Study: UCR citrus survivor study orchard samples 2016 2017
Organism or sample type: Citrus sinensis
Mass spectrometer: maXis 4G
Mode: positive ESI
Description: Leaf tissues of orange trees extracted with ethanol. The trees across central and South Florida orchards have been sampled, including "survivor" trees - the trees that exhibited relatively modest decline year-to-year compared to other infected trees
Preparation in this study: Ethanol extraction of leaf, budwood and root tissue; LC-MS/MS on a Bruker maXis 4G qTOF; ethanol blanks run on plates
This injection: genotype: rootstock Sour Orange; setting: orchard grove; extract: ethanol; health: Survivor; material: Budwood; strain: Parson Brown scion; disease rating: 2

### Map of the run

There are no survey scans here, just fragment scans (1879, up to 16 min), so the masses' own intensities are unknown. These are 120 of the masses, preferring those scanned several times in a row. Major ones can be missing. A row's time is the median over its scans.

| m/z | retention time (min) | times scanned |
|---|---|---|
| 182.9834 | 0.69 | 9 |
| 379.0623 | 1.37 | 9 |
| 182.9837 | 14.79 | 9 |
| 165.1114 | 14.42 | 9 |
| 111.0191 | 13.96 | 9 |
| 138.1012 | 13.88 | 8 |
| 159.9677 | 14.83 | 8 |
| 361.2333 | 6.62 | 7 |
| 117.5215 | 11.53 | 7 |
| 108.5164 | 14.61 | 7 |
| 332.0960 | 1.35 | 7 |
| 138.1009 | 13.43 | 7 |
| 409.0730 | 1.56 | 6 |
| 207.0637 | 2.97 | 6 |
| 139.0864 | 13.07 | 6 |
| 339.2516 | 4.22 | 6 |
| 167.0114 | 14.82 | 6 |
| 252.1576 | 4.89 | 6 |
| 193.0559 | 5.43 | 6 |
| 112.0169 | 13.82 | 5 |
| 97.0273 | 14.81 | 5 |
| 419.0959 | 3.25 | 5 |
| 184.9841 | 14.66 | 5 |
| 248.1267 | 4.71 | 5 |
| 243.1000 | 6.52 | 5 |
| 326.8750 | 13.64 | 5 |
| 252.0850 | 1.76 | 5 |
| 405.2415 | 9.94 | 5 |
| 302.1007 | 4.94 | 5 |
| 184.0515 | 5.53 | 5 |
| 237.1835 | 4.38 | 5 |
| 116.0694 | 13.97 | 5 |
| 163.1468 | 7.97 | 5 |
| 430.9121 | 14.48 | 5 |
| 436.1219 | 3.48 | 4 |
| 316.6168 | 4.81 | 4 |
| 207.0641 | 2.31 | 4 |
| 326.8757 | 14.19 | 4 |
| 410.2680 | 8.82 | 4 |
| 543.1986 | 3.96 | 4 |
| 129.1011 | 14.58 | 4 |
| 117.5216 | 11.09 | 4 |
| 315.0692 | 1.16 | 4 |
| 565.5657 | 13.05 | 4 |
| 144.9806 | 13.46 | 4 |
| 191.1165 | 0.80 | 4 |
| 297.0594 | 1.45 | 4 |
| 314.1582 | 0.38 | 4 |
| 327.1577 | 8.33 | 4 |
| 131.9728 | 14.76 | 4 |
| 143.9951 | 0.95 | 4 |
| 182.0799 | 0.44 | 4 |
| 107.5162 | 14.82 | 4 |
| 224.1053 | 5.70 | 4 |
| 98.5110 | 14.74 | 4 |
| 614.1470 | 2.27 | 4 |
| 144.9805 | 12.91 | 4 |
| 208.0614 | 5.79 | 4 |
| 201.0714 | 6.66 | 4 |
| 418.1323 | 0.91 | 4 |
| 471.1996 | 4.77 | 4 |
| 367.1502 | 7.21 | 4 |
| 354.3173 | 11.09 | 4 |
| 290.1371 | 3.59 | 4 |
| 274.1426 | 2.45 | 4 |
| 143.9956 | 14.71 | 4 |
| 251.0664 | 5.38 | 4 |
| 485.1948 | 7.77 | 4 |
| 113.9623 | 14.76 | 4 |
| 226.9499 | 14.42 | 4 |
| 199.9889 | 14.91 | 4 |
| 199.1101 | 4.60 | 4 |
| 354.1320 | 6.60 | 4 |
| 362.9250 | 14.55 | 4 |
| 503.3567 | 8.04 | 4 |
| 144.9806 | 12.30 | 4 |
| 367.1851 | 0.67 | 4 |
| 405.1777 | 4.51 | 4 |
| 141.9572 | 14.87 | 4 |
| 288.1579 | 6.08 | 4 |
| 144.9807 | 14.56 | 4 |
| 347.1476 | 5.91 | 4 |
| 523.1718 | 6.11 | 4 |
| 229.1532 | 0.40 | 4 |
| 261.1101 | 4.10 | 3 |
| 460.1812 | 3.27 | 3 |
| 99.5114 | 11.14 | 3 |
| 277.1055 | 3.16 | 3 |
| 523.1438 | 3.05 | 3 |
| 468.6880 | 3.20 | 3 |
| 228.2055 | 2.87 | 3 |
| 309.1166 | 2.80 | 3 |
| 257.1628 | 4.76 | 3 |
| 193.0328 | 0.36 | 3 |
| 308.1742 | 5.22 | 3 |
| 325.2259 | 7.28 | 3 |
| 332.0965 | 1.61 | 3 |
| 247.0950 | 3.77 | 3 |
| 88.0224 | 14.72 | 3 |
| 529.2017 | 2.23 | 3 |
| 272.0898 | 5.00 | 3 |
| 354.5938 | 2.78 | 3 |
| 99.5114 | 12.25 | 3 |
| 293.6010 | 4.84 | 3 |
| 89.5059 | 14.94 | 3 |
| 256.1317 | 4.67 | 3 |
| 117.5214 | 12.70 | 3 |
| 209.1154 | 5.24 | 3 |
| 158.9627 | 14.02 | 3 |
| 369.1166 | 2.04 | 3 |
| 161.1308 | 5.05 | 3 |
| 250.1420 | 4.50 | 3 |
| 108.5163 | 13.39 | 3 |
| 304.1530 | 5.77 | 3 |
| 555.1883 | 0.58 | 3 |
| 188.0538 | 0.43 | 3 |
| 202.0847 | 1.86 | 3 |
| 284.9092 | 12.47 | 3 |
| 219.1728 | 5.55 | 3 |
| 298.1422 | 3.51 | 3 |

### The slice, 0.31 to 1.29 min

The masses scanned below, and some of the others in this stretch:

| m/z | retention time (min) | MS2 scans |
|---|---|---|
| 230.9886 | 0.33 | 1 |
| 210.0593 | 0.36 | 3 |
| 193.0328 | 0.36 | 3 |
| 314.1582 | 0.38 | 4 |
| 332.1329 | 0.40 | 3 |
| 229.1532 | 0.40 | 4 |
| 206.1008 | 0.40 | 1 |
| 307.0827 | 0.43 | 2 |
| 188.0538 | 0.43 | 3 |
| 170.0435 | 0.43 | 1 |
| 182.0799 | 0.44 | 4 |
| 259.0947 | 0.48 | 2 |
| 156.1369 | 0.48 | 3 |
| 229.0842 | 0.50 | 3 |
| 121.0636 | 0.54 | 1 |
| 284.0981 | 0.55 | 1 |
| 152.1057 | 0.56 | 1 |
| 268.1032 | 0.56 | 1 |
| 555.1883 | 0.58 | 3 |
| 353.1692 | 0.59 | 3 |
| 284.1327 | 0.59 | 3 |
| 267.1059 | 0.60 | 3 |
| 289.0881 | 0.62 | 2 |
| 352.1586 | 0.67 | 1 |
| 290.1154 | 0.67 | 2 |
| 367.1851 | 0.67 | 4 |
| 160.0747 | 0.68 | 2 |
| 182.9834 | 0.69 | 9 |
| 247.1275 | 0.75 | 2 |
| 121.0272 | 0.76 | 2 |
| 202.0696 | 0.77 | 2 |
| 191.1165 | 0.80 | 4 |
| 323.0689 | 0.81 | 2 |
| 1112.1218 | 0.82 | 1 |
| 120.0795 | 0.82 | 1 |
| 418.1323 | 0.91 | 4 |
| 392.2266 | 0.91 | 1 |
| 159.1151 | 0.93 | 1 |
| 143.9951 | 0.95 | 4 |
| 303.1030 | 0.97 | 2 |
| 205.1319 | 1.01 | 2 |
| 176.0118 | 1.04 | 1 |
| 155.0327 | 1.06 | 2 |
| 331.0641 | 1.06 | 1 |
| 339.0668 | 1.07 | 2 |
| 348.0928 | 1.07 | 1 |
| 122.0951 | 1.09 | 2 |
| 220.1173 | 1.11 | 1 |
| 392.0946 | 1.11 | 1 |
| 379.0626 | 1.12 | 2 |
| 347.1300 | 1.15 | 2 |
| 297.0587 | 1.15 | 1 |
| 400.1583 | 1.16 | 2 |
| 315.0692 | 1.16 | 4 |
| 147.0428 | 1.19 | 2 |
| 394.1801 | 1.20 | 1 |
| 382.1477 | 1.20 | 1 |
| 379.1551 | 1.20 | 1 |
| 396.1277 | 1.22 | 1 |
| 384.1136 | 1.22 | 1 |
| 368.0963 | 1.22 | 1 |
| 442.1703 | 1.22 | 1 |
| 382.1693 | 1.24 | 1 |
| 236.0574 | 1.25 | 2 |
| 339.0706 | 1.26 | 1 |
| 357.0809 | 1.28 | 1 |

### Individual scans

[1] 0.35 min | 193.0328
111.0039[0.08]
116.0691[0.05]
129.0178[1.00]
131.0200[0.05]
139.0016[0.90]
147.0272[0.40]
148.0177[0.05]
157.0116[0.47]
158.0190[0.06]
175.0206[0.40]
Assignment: Level 2: Citric acid | C6H8O7 | [M+H]+ | O=C(O)CC(O)(CC(=O)O)C(=O)O. Compound class: Organic acids and derivatives / Carboxylic acids and derivatives.
Fragment ions: 129.0178: C5H5O4+; 147.0272: C5H7O5+; 157.0116: C6H5O5+

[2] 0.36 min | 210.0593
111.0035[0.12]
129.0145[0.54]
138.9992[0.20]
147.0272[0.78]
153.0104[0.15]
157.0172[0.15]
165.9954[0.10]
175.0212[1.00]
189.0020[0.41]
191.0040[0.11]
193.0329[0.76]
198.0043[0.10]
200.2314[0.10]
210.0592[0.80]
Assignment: Elutes with scan 1, and the two masses fit one molecule, C6H8O7, as [M+H]+ there and [M+NH4]+ here. That would make the ion C6H12NO7+.

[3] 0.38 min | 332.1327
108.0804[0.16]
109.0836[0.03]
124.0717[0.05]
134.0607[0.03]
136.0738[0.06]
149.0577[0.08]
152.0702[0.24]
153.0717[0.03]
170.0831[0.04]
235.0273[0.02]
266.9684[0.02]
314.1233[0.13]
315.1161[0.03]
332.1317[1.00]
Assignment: Likely formula C14H21NO8 ([M+H]+, ion C14H22NO8+). (p = 0.83).
Possible structures for C14H21NO8 [M+H]+ (probability): 9% Cc1ncc(COC2(CO)OC(CO)C(O)C2O)c(CO)c1O; 8% Pyridoxine + O-Hex, Cc1ncc(COC2OC(CO)C(O)C(O)C2O)c(CO)c1O; 83% none of these
Fragment ions: 108.0804: C7H10N+; 136.0738: C8H10NO+; 149.0577: C9H9O2+; 152.0702: C8H10NO2+; 314.1233: C14H20NO7+; 332.1317: precursor

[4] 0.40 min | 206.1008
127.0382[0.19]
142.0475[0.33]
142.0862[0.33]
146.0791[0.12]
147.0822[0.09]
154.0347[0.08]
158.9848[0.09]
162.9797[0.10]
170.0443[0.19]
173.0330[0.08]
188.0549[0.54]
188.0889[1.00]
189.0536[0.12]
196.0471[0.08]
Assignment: Likely formula C8H15NO5 ([M+H]+, ion C8H16NO5+).

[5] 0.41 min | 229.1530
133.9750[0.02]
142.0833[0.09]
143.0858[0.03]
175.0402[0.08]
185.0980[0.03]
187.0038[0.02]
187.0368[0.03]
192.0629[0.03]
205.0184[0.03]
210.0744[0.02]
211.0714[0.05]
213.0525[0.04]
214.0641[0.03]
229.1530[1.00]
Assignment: Best ion formula, uncertain: C11H21N2O3+. A better scan would help confirm this.

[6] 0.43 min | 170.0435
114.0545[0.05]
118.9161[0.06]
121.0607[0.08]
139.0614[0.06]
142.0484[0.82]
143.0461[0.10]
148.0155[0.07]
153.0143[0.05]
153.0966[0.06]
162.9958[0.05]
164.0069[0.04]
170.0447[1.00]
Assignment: Best ion formula, uncertain: C7H8NO4+. (p = 0.87).
Possible structures for C7H7NO4 [M+H]+ (probability): 11% 6-methoxy-4-oxo-1H-pyridine-2-carboxylic acid, COc1cc(=O)cc(C(=O)O)[nH]1; 4% (4-amino-2,3-dihydroxyphenyl) formate, Nc1ccc(OC=O)c(O)c1O; 85% none of these
Fragment ions: 114.0545: C5H8NO2+; 142.0484: C6H8NO3+; 170.0447: precursor

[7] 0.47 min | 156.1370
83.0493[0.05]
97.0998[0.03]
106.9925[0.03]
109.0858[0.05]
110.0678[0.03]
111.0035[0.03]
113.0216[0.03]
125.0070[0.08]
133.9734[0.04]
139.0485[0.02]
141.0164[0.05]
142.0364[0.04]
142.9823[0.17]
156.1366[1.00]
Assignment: Best ion formula, uncertain: C9H18NO+.

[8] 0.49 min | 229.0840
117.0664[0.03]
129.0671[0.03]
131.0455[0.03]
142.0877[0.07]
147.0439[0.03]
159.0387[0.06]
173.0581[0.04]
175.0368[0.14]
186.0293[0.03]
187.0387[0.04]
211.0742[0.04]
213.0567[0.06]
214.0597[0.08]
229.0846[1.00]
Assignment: Likely formula C14H12O3 ([M+H]+, ion C14H13O3+).

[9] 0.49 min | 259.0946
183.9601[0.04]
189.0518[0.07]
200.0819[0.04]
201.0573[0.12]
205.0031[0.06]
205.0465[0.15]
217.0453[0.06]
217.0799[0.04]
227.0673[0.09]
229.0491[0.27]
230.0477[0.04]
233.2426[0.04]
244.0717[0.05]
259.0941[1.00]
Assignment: Ion formula C15H15O4+; adduct and structure open.

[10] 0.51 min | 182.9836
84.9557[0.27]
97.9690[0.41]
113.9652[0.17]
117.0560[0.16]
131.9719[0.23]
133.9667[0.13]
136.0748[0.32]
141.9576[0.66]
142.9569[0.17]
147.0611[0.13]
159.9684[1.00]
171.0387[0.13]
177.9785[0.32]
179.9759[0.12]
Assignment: Likely inorganic or metal-containing ion. A better scan would help confirm this. (p = 0.78)

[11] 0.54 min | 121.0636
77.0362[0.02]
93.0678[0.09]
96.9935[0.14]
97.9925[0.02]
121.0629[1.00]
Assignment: Ion formula C8H9O+; adduct and structure open.

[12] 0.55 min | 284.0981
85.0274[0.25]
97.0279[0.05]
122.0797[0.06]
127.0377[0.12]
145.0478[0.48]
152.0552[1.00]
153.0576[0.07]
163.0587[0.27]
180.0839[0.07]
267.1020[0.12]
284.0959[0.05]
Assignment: [M+H]+ of C10H13N5O5; a weak lead is Guanosine, Nc1nc2c(ncn2C2OC(CO)C(O)C2O)c(=O)[nH]1 or something close to it. (p = 0.61). Likely class: Purine nucleosides.
Possible structures for C10H13N5O5 [M+H]+ (probability): 5% Crotonoside, Nc1nc(O)nc2c1ncn2C1OC(CO)C(O)C1O; 5% Guanosine, Nc1nc2c(ncn2C2OC(CO)C(O)C2O)c(=O)[nH]1; 90% none of these
Fragment ions: 85.0274: C4H5O2+; 97.0279: C5H5O2+; 127.0377: C6H7O3+; 145.0478: C6H9O4+; 152.0552: C5H6N5O+; 163.0587: C6H11O5+; 284.0959: precursor

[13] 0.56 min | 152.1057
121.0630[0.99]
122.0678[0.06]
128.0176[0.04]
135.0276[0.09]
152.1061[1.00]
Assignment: Ion formula C9H14NO+; adduct and structure open. A better scan would help confirm this. (p = 0.97).
Fragment ions: 121.0630: C8H9O+; 152.1061: precursor

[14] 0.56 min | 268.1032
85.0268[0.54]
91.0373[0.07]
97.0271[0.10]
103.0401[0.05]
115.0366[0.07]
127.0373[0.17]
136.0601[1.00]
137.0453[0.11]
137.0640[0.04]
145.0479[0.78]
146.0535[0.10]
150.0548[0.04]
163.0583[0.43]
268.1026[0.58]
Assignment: Fragments with one fitting formula: 91.0373 C3H7O3+. Formula: undetermined. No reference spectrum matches.

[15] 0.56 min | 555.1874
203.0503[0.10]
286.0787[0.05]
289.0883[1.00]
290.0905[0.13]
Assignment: Best ion formula, uncertain: C20H36NaO16+. (p = 0.78).
Fragment ions: 203.0503: C6H12NaO6+

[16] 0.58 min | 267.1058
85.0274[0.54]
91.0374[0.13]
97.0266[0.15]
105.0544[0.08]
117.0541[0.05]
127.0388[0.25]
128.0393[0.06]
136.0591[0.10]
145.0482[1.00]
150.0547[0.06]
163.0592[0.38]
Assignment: Best ion formula, uncertain: C10H19O8+. (p = 0.57).
Fragment ions: 85.0274: C4H5O2+; 91.0374: C3H7O3+; 105.0544: C4H9O3+; 117.0541: C5H9O3+; 127.0388: C6H7O3+; 145.0482: C6H9O4+; 163.0592: C6H11O5+

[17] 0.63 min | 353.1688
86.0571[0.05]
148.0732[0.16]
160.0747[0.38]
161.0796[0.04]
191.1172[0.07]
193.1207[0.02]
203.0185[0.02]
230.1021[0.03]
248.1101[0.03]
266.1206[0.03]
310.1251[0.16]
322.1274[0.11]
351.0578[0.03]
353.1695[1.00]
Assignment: [M+H]+ of C17H24N2O6; a weak lead is CNCCc1c[nH]c2ccc(OC3OC(CO)C(O)C(O)C3O)cc12 or something close to it. (p = 0.60).
Fragment ions: 160.0747: C10H10NO+; 191.1172: C11H15N2O+; 230.1021: C10H16NO5+; 248.1101: C10H18NO6+; 310.1251: C15H20NO6+; 322.1274: C16H20NO6+; 353.1695: precursor

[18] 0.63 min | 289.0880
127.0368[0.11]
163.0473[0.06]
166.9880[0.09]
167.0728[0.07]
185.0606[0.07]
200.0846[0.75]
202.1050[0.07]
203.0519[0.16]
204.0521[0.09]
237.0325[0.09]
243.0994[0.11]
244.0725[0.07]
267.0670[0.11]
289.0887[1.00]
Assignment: Ion formula C10H18NaO8+; adduct and structure open. A better scan would help confirm this.

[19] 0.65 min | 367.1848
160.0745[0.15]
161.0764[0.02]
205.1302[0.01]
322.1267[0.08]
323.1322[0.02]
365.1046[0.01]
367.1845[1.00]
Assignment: [M+H]+ of C18H26N2O6; a weak lead is CN(C)CCc1c[nH]c2ccc(OC3OC(CO)C(O)C(O)C3O)cc12 or something close to it. (p = 0.54).
Fragment ions: 160.0745: C10H10NO+; 322.1267: C16H20NO6+; 367.1845: precursor

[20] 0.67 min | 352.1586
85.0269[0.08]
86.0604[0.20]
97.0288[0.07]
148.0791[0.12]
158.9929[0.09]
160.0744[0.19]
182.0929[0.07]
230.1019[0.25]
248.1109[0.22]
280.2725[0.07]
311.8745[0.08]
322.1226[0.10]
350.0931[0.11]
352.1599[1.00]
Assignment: Fragments with one fitting formula: 97.0288 C5H5O2+, 86.0604 C4H8NO+. Formula: undetermined. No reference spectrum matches.

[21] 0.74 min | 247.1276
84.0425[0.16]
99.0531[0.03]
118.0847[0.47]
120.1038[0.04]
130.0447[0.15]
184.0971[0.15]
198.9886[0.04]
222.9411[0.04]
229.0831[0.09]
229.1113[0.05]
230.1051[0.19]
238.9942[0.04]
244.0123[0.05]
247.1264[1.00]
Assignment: Likely formula C10H18N2O5 ([M+H]+, ion C10H19N2O5+).

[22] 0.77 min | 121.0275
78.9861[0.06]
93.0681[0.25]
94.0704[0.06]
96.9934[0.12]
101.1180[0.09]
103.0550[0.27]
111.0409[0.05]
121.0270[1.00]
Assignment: Best ion formula, uncertain: C7H5O2+. The call may need more than this one scan.

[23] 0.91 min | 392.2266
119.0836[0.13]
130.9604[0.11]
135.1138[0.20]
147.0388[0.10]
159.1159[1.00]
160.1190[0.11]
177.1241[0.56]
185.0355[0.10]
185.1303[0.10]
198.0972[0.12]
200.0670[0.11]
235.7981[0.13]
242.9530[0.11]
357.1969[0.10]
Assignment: Fragments with one fitting formula: 159.1159 C12H15+. Formula: undetermined. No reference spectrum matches.

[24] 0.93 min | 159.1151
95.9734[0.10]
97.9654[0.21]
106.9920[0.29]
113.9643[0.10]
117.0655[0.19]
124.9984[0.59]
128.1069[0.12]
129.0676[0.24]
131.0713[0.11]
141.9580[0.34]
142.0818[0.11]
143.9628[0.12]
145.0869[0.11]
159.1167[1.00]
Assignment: Best ion formula, uncertain: C12H15+. A better scan would help confirm this. Much of the strong signal is not assigned to this ion.

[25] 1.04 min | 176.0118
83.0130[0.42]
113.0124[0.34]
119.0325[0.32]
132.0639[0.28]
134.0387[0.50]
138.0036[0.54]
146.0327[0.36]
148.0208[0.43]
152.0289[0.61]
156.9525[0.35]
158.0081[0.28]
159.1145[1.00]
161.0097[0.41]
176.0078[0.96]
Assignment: Fragments with one fitting formula: 83.0130 C4H3O2+. Formula: undetermined. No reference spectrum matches.

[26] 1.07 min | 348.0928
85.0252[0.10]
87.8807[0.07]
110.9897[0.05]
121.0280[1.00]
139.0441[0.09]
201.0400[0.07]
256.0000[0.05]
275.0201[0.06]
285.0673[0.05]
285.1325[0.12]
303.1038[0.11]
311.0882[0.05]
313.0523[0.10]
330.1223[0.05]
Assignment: Formula: undetermined. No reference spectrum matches.

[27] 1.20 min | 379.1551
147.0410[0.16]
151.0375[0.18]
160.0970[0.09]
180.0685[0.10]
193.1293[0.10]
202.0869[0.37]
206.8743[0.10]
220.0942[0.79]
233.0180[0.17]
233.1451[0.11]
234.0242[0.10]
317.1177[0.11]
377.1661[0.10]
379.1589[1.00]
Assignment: Formula: undetermined. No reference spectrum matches.

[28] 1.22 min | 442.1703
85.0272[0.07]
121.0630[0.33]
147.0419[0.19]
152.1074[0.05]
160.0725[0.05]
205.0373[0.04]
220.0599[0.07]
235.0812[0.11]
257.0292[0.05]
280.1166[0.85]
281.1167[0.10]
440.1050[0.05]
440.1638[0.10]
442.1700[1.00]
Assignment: Neutral losses: C6H10O5 to 280.1166. Fragments with one fitting formula: 85.0272 C4H5O2+. Formula: undetermined. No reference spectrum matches.

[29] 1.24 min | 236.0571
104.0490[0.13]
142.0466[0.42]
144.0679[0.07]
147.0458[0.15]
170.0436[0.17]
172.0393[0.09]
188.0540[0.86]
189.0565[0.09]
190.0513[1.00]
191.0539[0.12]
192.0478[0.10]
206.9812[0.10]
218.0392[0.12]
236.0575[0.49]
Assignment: Likely formula C8H13NO5S ([M+H]+, ion C8H14NO5S+). (p = 0.81). Likely class: Carboxylic acids and derivatives.
Fragment ions: 104.0490: C7H6N+; 147.0458: C6H11O2S+; 170.0436: C7H8NO4+; 188.0540: C7H10NO5+; 190.0513: C7H12NO3S+; 236.0575: precursor

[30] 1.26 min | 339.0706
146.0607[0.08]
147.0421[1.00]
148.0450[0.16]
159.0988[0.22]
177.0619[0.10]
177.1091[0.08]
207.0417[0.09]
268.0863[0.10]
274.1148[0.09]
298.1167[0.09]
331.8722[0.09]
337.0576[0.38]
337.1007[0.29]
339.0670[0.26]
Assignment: Best ion formula, uncertain: C15H15O9+. A better scan would help confirm this.

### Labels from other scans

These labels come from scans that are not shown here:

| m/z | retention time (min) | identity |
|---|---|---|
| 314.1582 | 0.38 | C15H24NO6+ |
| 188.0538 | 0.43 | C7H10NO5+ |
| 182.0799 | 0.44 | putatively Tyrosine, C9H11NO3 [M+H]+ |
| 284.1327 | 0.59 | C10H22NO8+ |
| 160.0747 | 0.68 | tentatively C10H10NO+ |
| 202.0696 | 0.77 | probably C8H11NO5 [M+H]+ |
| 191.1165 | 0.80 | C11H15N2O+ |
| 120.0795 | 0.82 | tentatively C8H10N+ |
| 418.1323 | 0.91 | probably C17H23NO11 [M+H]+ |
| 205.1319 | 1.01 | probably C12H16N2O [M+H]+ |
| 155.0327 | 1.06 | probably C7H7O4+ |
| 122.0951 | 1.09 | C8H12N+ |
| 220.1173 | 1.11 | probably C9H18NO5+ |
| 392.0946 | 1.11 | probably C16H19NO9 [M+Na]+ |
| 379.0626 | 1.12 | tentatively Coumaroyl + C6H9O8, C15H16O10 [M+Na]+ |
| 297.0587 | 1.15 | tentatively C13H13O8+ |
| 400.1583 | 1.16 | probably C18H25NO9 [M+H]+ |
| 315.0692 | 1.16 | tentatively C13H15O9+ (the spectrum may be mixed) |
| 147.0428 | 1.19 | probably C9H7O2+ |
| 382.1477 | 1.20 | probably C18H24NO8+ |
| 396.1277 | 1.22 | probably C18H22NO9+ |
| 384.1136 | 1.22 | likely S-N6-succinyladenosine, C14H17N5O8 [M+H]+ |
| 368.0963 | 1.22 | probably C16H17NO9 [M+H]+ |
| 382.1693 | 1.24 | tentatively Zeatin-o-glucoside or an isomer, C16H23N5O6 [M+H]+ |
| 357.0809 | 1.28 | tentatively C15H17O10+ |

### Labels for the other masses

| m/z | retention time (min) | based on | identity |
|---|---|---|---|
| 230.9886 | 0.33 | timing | probably [M+K]+ of the molecule that gives 193.0328 (putatively Citric acid) |
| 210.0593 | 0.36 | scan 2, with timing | probably [M+NH4]+ of the molecule that gives 193.0328 (putatively Citric acid) |
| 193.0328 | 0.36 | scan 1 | putatively Citric acid, C6H8O7 [M+H]+ |
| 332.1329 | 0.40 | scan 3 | probably C14H21NO8 [M+H]+ |
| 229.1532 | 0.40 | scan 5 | tentatively C11H21N2O3+ |
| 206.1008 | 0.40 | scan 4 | probably C8H15NO5 [M+H]+ |
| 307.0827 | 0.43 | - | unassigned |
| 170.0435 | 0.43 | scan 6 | tentatively C7H8NO4+ |
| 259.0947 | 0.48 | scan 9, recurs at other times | probably C15H15O4+ (perhaps background, or a peak's tail) |
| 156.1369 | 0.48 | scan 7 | tentatively C9H18NO+ |
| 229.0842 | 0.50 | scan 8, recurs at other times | probably C14H12O3 [M+H]+ (perhaps background, or a peak's tail) |
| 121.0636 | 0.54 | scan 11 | probably C8H9O+ |
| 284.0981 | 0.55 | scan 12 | tentatively Guanosine or an isomer, C10H13N5O5 [M+H]+ |
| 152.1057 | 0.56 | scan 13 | probably C9H14NO+ |
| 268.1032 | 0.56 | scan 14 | unassigned |
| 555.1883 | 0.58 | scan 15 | tentatively C20H36NaO16+ |
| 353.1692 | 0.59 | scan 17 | tentatively CNCCc1c[nH]c2ccc(OC3OC(CO)C(O)C(O)C3O)cc12 or an isomer, C17H24N2O6 [M+H]+ |
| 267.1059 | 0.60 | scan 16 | tentatively C10H19O8+ |
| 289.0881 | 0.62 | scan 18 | probably C10H18NaO8+ |
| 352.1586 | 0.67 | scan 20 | unassigned |
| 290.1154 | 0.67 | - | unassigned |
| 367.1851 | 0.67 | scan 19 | tentatively CN(C)CCc1c[nH]c2ccc(OC3OC(CO)C(O)C(O)C3O)cc12 or an isomer, C18H26N2O6 [M+H]+ |
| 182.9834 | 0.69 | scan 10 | probably an inorganic or metal-containing ion |
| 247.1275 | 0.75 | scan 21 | probably C10H18N2O5 [M+H]+ |
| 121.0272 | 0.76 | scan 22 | tentatively C7H5O2+ |
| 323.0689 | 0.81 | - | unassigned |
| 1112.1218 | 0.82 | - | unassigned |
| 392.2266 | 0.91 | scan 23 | unassigned |
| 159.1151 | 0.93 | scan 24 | tentatively C12H15+ (the spectrum may be mixed) |
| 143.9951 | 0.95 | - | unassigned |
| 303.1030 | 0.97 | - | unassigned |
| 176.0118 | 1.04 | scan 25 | unassigned |
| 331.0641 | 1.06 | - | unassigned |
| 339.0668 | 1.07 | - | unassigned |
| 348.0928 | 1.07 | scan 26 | unassigned |
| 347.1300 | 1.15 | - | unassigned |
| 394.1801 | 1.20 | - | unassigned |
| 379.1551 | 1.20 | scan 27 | unassigned |
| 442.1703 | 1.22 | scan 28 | unassigned |
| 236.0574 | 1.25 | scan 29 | probably C8H13NO5S [M+H]+ |
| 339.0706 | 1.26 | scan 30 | tentatively C15H15O9+ |

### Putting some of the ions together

- At 0.36 min, 3 masses probably come from one molecule, putatively Citric acid (C6H8O7): 193.0328 [M+H]+, 210.0593 [M+NH4]+ and 230.9886 [M+K]+.